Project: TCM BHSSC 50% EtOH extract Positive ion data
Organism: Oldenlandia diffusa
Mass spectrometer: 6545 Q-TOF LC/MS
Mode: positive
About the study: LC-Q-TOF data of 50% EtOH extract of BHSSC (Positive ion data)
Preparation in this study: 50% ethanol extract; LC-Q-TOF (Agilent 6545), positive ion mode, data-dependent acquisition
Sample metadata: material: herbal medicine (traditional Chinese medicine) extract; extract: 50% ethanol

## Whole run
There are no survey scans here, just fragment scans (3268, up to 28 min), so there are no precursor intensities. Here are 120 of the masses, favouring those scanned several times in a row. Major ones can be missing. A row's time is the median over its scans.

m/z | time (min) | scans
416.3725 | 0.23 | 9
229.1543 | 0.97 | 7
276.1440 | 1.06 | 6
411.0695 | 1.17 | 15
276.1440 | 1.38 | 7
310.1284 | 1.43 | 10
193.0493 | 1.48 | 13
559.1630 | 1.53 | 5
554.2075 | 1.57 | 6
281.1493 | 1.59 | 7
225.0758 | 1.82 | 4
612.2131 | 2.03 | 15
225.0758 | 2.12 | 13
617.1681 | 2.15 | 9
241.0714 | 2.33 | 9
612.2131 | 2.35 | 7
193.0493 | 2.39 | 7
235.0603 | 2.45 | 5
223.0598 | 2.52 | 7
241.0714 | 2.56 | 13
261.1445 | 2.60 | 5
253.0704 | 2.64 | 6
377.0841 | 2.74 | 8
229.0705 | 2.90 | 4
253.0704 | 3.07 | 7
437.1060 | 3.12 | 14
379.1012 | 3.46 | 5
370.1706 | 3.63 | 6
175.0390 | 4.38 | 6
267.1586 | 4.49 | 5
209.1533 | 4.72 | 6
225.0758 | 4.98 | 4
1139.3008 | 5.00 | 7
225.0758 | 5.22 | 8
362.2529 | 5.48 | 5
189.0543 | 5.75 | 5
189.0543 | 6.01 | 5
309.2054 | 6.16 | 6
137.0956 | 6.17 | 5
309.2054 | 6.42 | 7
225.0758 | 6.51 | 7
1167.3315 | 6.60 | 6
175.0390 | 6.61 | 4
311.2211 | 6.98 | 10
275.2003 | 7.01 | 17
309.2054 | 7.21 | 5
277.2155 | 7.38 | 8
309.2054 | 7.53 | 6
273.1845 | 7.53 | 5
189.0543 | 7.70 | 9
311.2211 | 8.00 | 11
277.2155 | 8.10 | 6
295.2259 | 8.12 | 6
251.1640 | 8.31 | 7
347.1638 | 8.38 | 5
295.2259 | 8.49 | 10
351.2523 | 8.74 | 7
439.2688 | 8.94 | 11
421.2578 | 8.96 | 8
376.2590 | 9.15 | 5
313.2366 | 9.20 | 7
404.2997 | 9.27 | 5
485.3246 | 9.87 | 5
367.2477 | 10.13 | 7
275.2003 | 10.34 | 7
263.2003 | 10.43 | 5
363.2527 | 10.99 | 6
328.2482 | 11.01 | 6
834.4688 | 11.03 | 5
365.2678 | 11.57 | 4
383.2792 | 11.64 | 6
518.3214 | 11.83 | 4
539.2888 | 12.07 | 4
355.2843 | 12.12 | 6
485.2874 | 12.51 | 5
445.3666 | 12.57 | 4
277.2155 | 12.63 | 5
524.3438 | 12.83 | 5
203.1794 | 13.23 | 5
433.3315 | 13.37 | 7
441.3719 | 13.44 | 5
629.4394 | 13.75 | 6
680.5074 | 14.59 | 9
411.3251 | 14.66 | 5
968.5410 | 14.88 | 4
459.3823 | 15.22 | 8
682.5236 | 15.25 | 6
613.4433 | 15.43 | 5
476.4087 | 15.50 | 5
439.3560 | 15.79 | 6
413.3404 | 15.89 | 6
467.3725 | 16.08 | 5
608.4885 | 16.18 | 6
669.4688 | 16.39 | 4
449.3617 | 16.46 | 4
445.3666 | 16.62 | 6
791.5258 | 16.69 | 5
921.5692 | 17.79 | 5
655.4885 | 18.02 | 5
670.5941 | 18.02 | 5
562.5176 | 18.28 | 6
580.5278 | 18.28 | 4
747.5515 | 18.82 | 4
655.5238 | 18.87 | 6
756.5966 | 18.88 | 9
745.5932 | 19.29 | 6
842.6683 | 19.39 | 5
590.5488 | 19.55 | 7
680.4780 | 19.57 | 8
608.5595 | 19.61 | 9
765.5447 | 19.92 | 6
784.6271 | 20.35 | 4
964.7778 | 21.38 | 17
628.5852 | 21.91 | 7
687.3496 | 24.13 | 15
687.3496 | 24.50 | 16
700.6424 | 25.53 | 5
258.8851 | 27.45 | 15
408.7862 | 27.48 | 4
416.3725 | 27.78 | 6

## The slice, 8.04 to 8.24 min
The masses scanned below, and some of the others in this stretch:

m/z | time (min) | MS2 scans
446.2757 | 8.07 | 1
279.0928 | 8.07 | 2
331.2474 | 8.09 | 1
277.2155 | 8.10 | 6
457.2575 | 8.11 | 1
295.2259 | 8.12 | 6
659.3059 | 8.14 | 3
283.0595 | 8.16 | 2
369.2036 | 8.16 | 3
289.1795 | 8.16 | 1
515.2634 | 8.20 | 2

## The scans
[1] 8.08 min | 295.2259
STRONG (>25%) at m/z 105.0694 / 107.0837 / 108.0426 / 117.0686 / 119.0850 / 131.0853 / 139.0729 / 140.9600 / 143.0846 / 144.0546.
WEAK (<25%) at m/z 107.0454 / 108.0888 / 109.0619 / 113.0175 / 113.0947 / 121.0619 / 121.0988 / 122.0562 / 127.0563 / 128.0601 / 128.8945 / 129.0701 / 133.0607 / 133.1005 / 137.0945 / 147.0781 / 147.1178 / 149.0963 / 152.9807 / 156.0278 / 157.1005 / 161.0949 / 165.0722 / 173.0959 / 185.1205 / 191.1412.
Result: Ion formula C18H31O3+; adduct and structure open. Confidence 0.96.
Peaks:
  m/z 105.0694 C8H9+
  m/z 113.0947 C7H13O+
  m/z 117.0686 C9H9+
  m/z 119.0850 C9H11+
  m/z 129.0701 C10H9+
  m/z 131.0853 C10H11+
  m/z 137.0945 C9H13O+
  m/z 143.0846 C11H11+
  m/z 149.0963 C10H13O+
  m/z 157.1005 C12H13+
  m/z 161.0949 C11H13O+
  m/z 191.1412 C13H19O+

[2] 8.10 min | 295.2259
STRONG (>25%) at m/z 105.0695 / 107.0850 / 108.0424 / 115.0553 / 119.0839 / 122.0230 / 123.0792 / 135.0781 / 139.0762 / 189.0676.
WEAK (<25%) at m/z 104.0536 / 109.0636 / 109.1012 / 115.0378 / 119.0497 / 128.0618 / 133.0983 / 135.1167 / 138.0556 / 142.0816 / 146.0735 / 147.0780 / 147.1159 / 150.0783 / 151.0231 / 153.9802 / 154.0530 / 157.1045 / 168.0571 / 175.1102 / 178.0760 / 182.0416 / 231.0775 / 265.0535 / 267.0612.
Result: Likely formula C18H30O3 ([M+H]+, ion C18H31O3+).

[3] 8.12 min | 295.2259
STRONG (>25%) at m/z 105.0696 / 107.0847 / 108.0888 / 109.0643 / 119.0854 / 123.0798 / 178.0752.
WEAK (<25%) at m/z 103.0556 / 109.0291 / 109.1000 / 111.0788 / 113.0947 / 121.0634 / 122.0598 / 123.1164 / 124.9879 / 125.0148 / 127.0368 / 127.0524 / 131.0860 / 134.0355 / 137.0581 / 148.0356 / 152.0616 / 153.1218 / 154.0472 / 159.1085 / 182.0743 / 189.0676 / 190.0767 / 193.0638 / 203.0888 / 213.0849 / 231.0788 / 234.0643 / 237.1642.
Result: Ion formula C18H31O3+; adduct and structure open.

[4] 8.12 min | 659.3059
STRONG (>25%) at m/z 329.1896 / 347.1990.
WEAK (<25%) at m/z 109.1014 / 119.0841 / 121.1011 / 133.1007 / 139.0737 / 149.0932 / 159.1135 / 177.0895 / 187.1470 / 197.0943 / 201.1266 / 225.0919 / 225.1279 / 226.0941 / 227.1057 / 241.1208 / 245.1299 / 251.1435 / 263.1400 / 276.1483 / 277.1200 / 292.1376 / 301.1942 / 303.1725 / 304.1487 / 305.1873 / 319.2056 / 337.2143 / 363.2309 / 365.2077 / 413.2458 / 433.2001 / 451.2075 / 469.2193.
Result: Likely formula C35H46O12 ([M+H]+, ion C35H47O12+). Confidence 0.82.
Structure candidates for C35H46O12 [M+H]+, most likely first:
  0.34 CC(=O)OC1C(=O)C2=C(C(=O)CC3C2(C)CCC(OC(=O)CC(=O)O)C3(C)C)C2(C)C(=O)CC(C(C)CC(=O)CC(C)C(=O)O)C12C
  0.66 not listed
Peaks:
  m/z 109.1014 C8H13+
  m/z 119.0841 C9H11+
  m/z 139.0737 C8H11O2+
  m/z 227.1057 C15H15O2+
  m/z 303.1725 C22H23O+
  m/z 329.1896 C24H25O+
  m/z 337.2143 C23H29O2+
  m/z 347.1990 C24H27O2+
  m/z 363.2309 C25H31O2+
  m/z 433.2001 C27H29O5+
  m/z 469.2193 C27H33O7+

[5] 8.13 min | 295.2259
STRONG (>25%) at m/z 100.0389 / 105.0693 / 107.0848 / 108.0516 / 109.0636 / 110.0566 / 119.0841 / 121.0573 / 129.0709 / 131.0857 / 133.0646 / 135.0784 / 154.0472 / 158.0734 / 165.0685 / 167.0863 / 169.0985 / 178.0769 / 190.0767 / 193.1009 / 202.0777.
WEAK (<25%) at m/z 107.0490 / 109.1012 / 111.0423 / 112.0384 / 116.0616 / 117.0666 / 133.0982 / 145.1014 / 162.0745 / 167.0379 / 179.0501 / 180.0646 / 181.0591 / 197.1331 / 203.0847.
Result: Ion formula C18H31O3+; adduct and structure open. Some main peaks are unassigned, so the spectrum may be mixed.

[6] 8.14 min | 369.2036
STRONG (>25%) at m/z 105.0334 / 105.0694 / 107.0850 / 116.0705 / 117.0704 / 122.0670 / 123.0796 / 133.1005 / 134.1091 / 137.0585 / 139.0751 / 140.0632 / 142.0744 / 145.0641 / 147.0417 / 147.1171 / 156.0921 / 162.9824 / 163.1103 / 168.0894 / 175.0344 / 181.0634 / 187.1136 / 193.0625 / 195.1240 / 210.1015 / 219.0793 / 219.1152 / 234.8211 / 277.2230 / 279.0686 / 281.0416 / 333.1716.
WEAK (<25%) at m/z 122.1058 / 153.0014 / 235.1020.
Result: By mass alone: 139.0751 C8H11O2+, 123.0796 C8H11O+, 116.0705 C5H10NO2+, 107.0850 C8H11+, 105.0694 C8H9+. Formula: undetermined. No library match.

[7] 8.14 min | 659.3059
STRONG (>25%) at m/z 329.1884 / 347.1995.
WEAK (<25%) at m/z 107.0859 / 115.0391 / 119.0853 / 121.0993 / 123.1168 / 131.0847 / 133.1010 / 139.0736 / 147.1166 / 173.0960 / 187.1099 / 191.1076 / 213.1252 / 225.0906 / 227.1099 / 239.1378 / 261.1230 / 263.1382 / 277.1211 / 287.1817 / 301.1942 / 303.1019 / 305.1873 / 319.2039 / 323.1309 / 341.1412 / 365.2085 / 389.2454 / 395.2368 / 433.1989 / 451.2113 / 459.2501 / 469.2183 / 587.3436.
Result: Likely formula C35H46O12 ([M+H]+, ion C35H47O12+). Confidence 0.82.
Structure candidates for C35H46O12 [M+H]+, most likely first:
  0.34 CC(=O)OC1C(=O)C2=C(C(=O)CC3C2(C)CCC(OC(=O)CC(=O)O)C3(C)C)C2(C)C(=O)CC(C(C)CC(=O)CC(C)C(=O)O)C12C
  0.66 not listed
Peaks:
  m/z 107.0859 C8H11+
  m/z 115.0391 C5H7O3+
  m/z 119.0853 C9H11+
  m/z 131.0847 C10H11+
  m/z 147.1166 C11H15+
  m/z 173.0960 C12H13O+
  m/z 187.1099 C13H15O+
  m/z 225.0906 C15H13O2+
  m/z 301.1942 C23H25+
  m/z 319.2039 C23H27O+
  m/z 329.1884 C24H25O+
  m/z 341.1412 C13H25O10+
  m/z 347.1995 C24H27O2+
  m/z 365.2085 C24H29O3+
  m/z 389.2454 C27H33O2+
  m/z 459.2501 C30H35O4+
  m/z 469.2183 C27H33O7+

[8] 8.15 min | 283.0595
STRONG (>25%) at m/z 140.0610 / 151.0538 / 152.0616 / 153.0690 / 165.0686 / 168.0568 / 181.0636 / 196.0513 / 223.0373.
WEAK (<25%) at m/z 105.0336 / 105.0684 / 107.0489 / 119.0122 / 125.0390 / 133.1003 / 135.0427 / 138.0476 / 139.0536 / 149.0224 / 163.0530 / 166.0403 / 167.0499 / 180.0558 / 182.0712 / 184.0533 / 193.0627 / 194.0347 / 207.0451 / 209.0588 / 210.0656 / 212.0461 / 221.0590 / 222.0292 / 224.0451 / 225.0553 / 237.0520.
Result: Likely formula C16H10O5 ([M+H]+, ion C16H11O5+). Confidence 0.84. Class: Anthracenes.
Peaks:
  m/z 105.0336 C7H5O+
  m/z 135.0427 C8H7O2+
  m/z 139.0536 C11H7+
  m/z 140.0610 C11H8+•
  m/z 149.0224 C8H5O3+
  m/z 151.0538 C12H7+
  m/z 152.0616 C12H8+•
  m/z 153.0690 C12H9+
  m/z 163.0530 C13H7+
  m/z 165.0686 C13H9+
  m/z 168.0568 C12H8O+•
  m/z 181.0636 C13H9O+
  m/z 196.0513 C13H8O2+•
  m/z 209.0588 C14H9O2+
  m/z 212.0461 C13H8O3+•
  m/z 221.0590 C15H9O2+

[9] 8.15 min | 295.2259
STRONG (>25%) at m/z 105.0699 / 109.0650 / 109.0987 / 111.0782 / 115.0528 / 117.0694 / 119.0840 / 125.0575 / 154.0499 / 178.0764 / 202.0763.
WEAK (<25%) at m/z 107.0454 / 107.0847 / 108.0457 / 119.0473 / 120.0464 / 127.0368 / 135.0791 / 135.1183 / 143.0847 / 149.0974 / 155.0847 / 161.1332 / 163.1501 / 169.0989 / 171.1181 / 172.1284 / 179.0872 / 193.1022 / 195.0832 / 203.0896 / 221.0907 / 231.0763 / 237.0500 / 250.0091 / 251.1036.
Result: Ion formula C18H31O3+; adduct and structure open. Some main peaks are unassigned, so the spectrum may be mixed.

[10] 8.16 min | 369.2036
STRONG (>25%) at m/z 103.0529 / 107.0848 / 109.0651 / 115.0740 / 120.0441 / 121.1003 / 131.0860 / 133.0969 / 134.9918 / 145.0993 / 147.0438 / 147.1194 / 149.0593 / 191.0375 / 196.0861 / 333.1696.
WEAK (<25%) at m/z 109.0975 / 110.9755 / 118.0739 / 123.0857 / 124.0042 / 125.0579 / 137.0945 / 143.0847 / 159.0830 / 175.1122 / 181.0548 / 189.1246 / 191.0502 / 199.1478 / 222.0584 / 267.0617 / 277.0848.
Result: By mass alone: 143.0847 C11H11+, 107.0848 C8H11+. Formula: undetermined. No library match.

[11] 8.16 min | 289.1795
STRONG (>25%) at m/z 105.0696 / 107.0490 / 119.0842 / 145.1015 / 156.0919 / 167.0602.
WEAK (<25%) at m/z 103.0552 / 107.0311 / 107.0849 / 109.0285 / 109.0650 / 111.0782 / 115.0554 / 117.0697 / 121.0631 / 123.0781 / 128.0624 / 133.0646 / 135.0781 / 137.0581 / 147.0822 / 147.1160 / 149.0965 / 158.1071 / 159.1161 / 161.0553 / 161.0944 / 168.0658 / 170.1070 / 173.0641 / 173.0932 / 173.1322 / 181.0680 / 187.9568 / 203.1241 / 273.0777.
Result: Ion formula C18H25O3+; adduct and structure open. Confidence 0.92.
Peaks:
  m/z 105.0696 C8H9+
  m/z 107.0490 C7H7O+
  m/z 107.0849 C8H11+
  m/z 109.0285 C6H5O2+
  m/z 109.0650 C7H9O+
  m/z 117.0697 C9H9+
  m/z 119.0842 C9H11+
  m/z 133.0646 C9H9O+
  m/z 137.0581 C8H9O2+
  m/z 147.1160 C11H15+
  m/z 156.0919 C12H12+•
  m/z 159.1161 C12H15+
  m/z 161.0944 C11H13O+
  m/z 173.1322 C13H17+

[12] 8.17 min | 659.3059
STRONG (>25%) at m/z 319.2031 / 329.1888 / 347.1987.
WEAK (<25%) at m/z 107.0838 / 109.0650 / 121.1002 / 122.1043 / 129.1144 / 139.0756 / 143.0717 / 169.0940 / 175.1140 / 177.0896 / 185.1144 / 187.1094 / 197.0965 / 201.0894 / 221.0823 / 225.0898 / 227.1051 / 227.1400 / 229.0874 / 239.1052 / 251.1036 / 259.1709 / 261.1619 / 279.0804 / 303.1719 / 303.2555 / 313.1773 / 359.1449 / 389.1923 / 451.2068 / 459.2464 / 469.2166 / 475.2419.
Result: Likely formula C35H46O12 ([M+H]+, ion C35H47O12+). This scan alone may not settle the call. Confidence 0.81.
Structure candidates for C35H46O12 [M+H]+, most likely first:
  0.28 CC(=O)OC1C(=O)C2=C(C(=O)CC3C2(C)CCC(OC(=O)CC(=O)O)C3(C)C)C2(C)C(=O)CC(C(C)CC(=O)CC(C)C(=O)O)C12C
  0.72 not listed
Peaks:
  m/z 109.0650 C7H9O+
  m/z 139.0756 C8H11O2+
  m/z 177.0896 C11H13O2+
  m/z 201.0894 C13H13O2+
  m/z 225.0898 C15H13O2+
  m/z 227.1051 C15H15O2+
  m/z 239.1052 C16H15O2+
  m/z 261.1619 C20H21+
  m/z 303.1719 C22H23O+
  m/z 313.1773 C20H25O3+
  m/z 319.2031 C23H27O+
  m/z 329.1888 C24H25O+
  m/z 347.1987 C24H27O2+

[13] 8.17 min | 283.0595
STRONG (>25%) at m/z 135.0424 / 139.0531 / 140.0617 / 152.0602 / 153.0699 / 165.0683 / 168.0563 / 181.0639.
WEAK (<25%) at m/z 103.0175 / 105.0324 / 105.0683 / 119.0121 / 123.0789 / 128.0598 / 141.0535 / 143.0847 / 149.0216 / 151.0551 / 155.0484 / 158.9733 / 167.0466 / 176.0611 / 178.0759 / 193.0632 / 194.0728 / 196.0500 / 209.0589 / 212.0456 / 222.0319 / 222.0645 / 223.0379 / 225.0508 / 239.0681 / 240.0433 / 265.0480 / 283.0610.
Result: Likely formula C16H10O5 ([M+H]+, ion C16H11O5+). Confidence 0.84. Class: Anthracenes.
Peaks:
  m/z 105.0324 C7H5O+
  m/z 139.0531 C11H7+
  m/z 140.0617 C11H8+•
  m/z 149.0216 C8H5O3+
  m/z 153.0699 C12H9+
  m/z 155.0484 C11H7O+
  m/z 165.0683 C13H9+
  m/z 168.0563 C12H8O+•
  m/z 178.0759 C14H10+•
  m/z 181.0639 C13H9O+
  m/z 193.0632 C14H9O+
  m/z 196.0500 C13H8O2+•
  m/z 209.0589 C14H9O2+
  m/z 239.0681 C15H11O3+
  m/z 265.0480 C16H9O4+
  m/z 283.0610 C16H11O5+ (precursor)

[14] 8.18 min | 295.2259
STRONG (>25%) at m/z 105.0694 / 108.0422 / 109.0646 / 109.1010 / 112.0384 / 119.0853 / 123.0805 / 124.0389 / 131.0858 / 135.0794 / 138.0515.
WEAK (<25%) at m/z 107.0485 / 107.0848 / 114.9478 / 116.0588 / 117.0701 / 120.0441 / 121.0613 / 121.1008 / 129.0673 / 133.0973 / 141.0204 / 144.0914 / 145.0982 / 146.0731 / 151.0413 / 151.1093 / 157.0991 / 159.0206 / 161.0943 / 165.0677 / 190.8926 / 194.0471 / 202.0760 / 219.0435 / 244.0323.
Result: Ion formula C18H31O3+; adduct and structure open. Confidence 0.96.
Peaks:
  m/z 105.0694 C8H9+
  m/z 107.0485 C7H7O+
  m/z 107.0848 C8H11+
  m/z 109.0646 C7H9O+
  m/z 109.1010 C8H13+
  m/z 117.0701 C9H9+
  m/z 119.0853 C9H11+
  m/z 123.0805 C8H11O+
  m/z 131.0858 C10H11+
  m/z 135.0794 C9H11O+

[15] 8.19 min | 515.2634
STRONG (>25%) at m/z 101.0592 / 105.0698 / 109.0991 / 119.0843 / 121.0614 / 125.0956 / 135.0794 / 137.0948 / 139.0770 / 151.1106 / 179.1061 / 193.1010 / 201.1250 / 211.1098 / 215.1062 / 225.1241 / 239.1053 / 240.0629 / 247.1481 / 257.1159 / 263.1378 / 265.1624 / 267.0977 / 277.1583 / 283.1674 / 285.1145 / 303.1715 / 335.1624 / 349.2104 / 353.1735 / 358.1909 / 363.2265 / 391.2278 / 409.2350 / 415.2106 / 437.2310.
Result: Best ion formula, uncertain: C29H39O8+. Confidence 0.78.
Peaks:
  m/z 101.0592 C5H9O2+
  m/z 105.0698 C8H9+
  m/z 119.0843 C9H11+
  m/z 125.0956 C8H13O+
  m/z 135.0794 C9H11O+
  m/z 137.0948 C9H13O+
  m/z 151.1106 C10H15O+
  m/z 179.1061 C11H15O2+
  m/z 193.1010 C15H13+
  m/z 211.1098 C15H15O+
  m/z 215.1062 C14H15O2+
  m/z 239.1053 C16H15O2+
  m/z 257.1159 C16H17O3+
  m/z 265.1624 C12H25O6+
  m/z 277.1583 C20H21O+
  m/z 283.1674 C19H23O2+
  m/z 335.1624 C22H23O3+
  m/z 353.1735 C22H25O4+
  m/z 409.2350 C26H33O4+
  m/z 415.2106 C24H31O6+
  m/z 437.2310 C27H33O5+

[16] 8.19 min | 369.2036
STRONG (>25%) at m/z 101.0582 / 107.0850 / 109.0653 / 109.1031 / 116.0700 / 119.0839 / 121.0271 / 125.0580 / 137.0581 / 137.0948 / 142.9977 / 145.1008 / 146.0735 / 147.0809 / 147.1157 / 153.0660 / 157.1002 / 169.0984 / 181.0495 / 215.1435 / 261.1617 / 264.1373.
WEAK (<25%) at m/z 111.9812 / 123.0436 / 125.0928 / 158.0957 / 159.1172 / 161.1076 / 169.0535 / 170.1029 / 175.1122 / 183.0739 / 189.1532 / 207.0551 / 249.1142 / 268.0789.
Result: By mass alone: 170.1029 C6H12N5O+, 158.0957 C11H12N+, 157.1002 C12H13+, 147.1157 C11H15+, 145.1008 C11H13+, 123.0436 C7H7O2+, 116.0700 C5H10NO2+, 107.0850 C8H11+. Formula: undetermined. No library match.

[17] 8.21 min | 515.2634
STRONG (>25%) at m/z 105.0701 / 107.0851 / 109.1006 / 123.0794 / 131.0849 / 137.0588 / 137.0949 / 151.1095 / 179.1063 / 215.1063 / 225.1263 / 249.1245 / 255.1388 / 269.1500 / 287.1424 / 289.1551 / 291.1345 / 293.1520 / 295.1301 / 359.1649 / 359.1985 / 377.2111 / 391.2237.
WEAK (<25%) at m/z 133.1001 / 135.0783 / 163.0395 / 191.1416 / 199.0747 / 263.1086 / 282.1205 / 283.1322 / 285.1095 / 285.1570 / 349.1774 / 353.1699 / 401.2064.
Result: Best ion formula, uncertain: C29H39O8+. Confidence 0.57.
Peaks:
  m/z 105.0701 C8H9+
  m/z 107.0851 C8H11+
  m/z 109.1006 C8H13+
  m/z 123.0794 C8H11O+
  m/z 131.0849 C10H11+
  m/z 137.0588 C8H9O2+
  m/z 137.0949 C9H13O+
  m/z 179.1063 C11H15O2+
  m/z 191.1416 C13H19O+
  m/z 199.0747 C13H11O2+
  m/z 215.1063 C14H15O2+
  m/z 225.1263 C16H17O+
  m/z 283.1322 C18H19O3+
  m/z 293.1520 C20H21O2+
  m/z 349.1774 C23H25O3+
  m/z 391.2237 C26H31O3+

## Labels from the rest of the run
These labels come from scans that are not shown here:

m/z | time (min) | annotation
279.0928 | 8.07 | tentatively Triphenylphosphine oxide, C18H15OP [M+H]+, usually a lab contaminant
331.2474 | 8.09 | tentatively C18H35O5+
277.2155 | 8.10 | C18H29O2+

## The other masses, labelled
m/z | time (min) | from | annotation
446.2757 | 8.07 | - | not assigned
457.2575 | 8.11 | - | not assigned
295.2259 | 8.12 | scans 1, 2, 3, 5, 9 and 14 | probably C18H30O3 [M+H]+
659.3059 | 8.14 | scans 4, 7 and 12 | probably C35H46O12 [M+H]+
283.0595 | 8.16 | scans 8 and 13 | probably C16H10O5 [M+H]+
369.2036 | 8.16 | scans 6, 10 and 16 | not assigned
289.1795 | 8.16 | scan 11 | C18H25O3+
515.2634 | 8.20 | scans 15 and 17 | tentatively C29H39O8+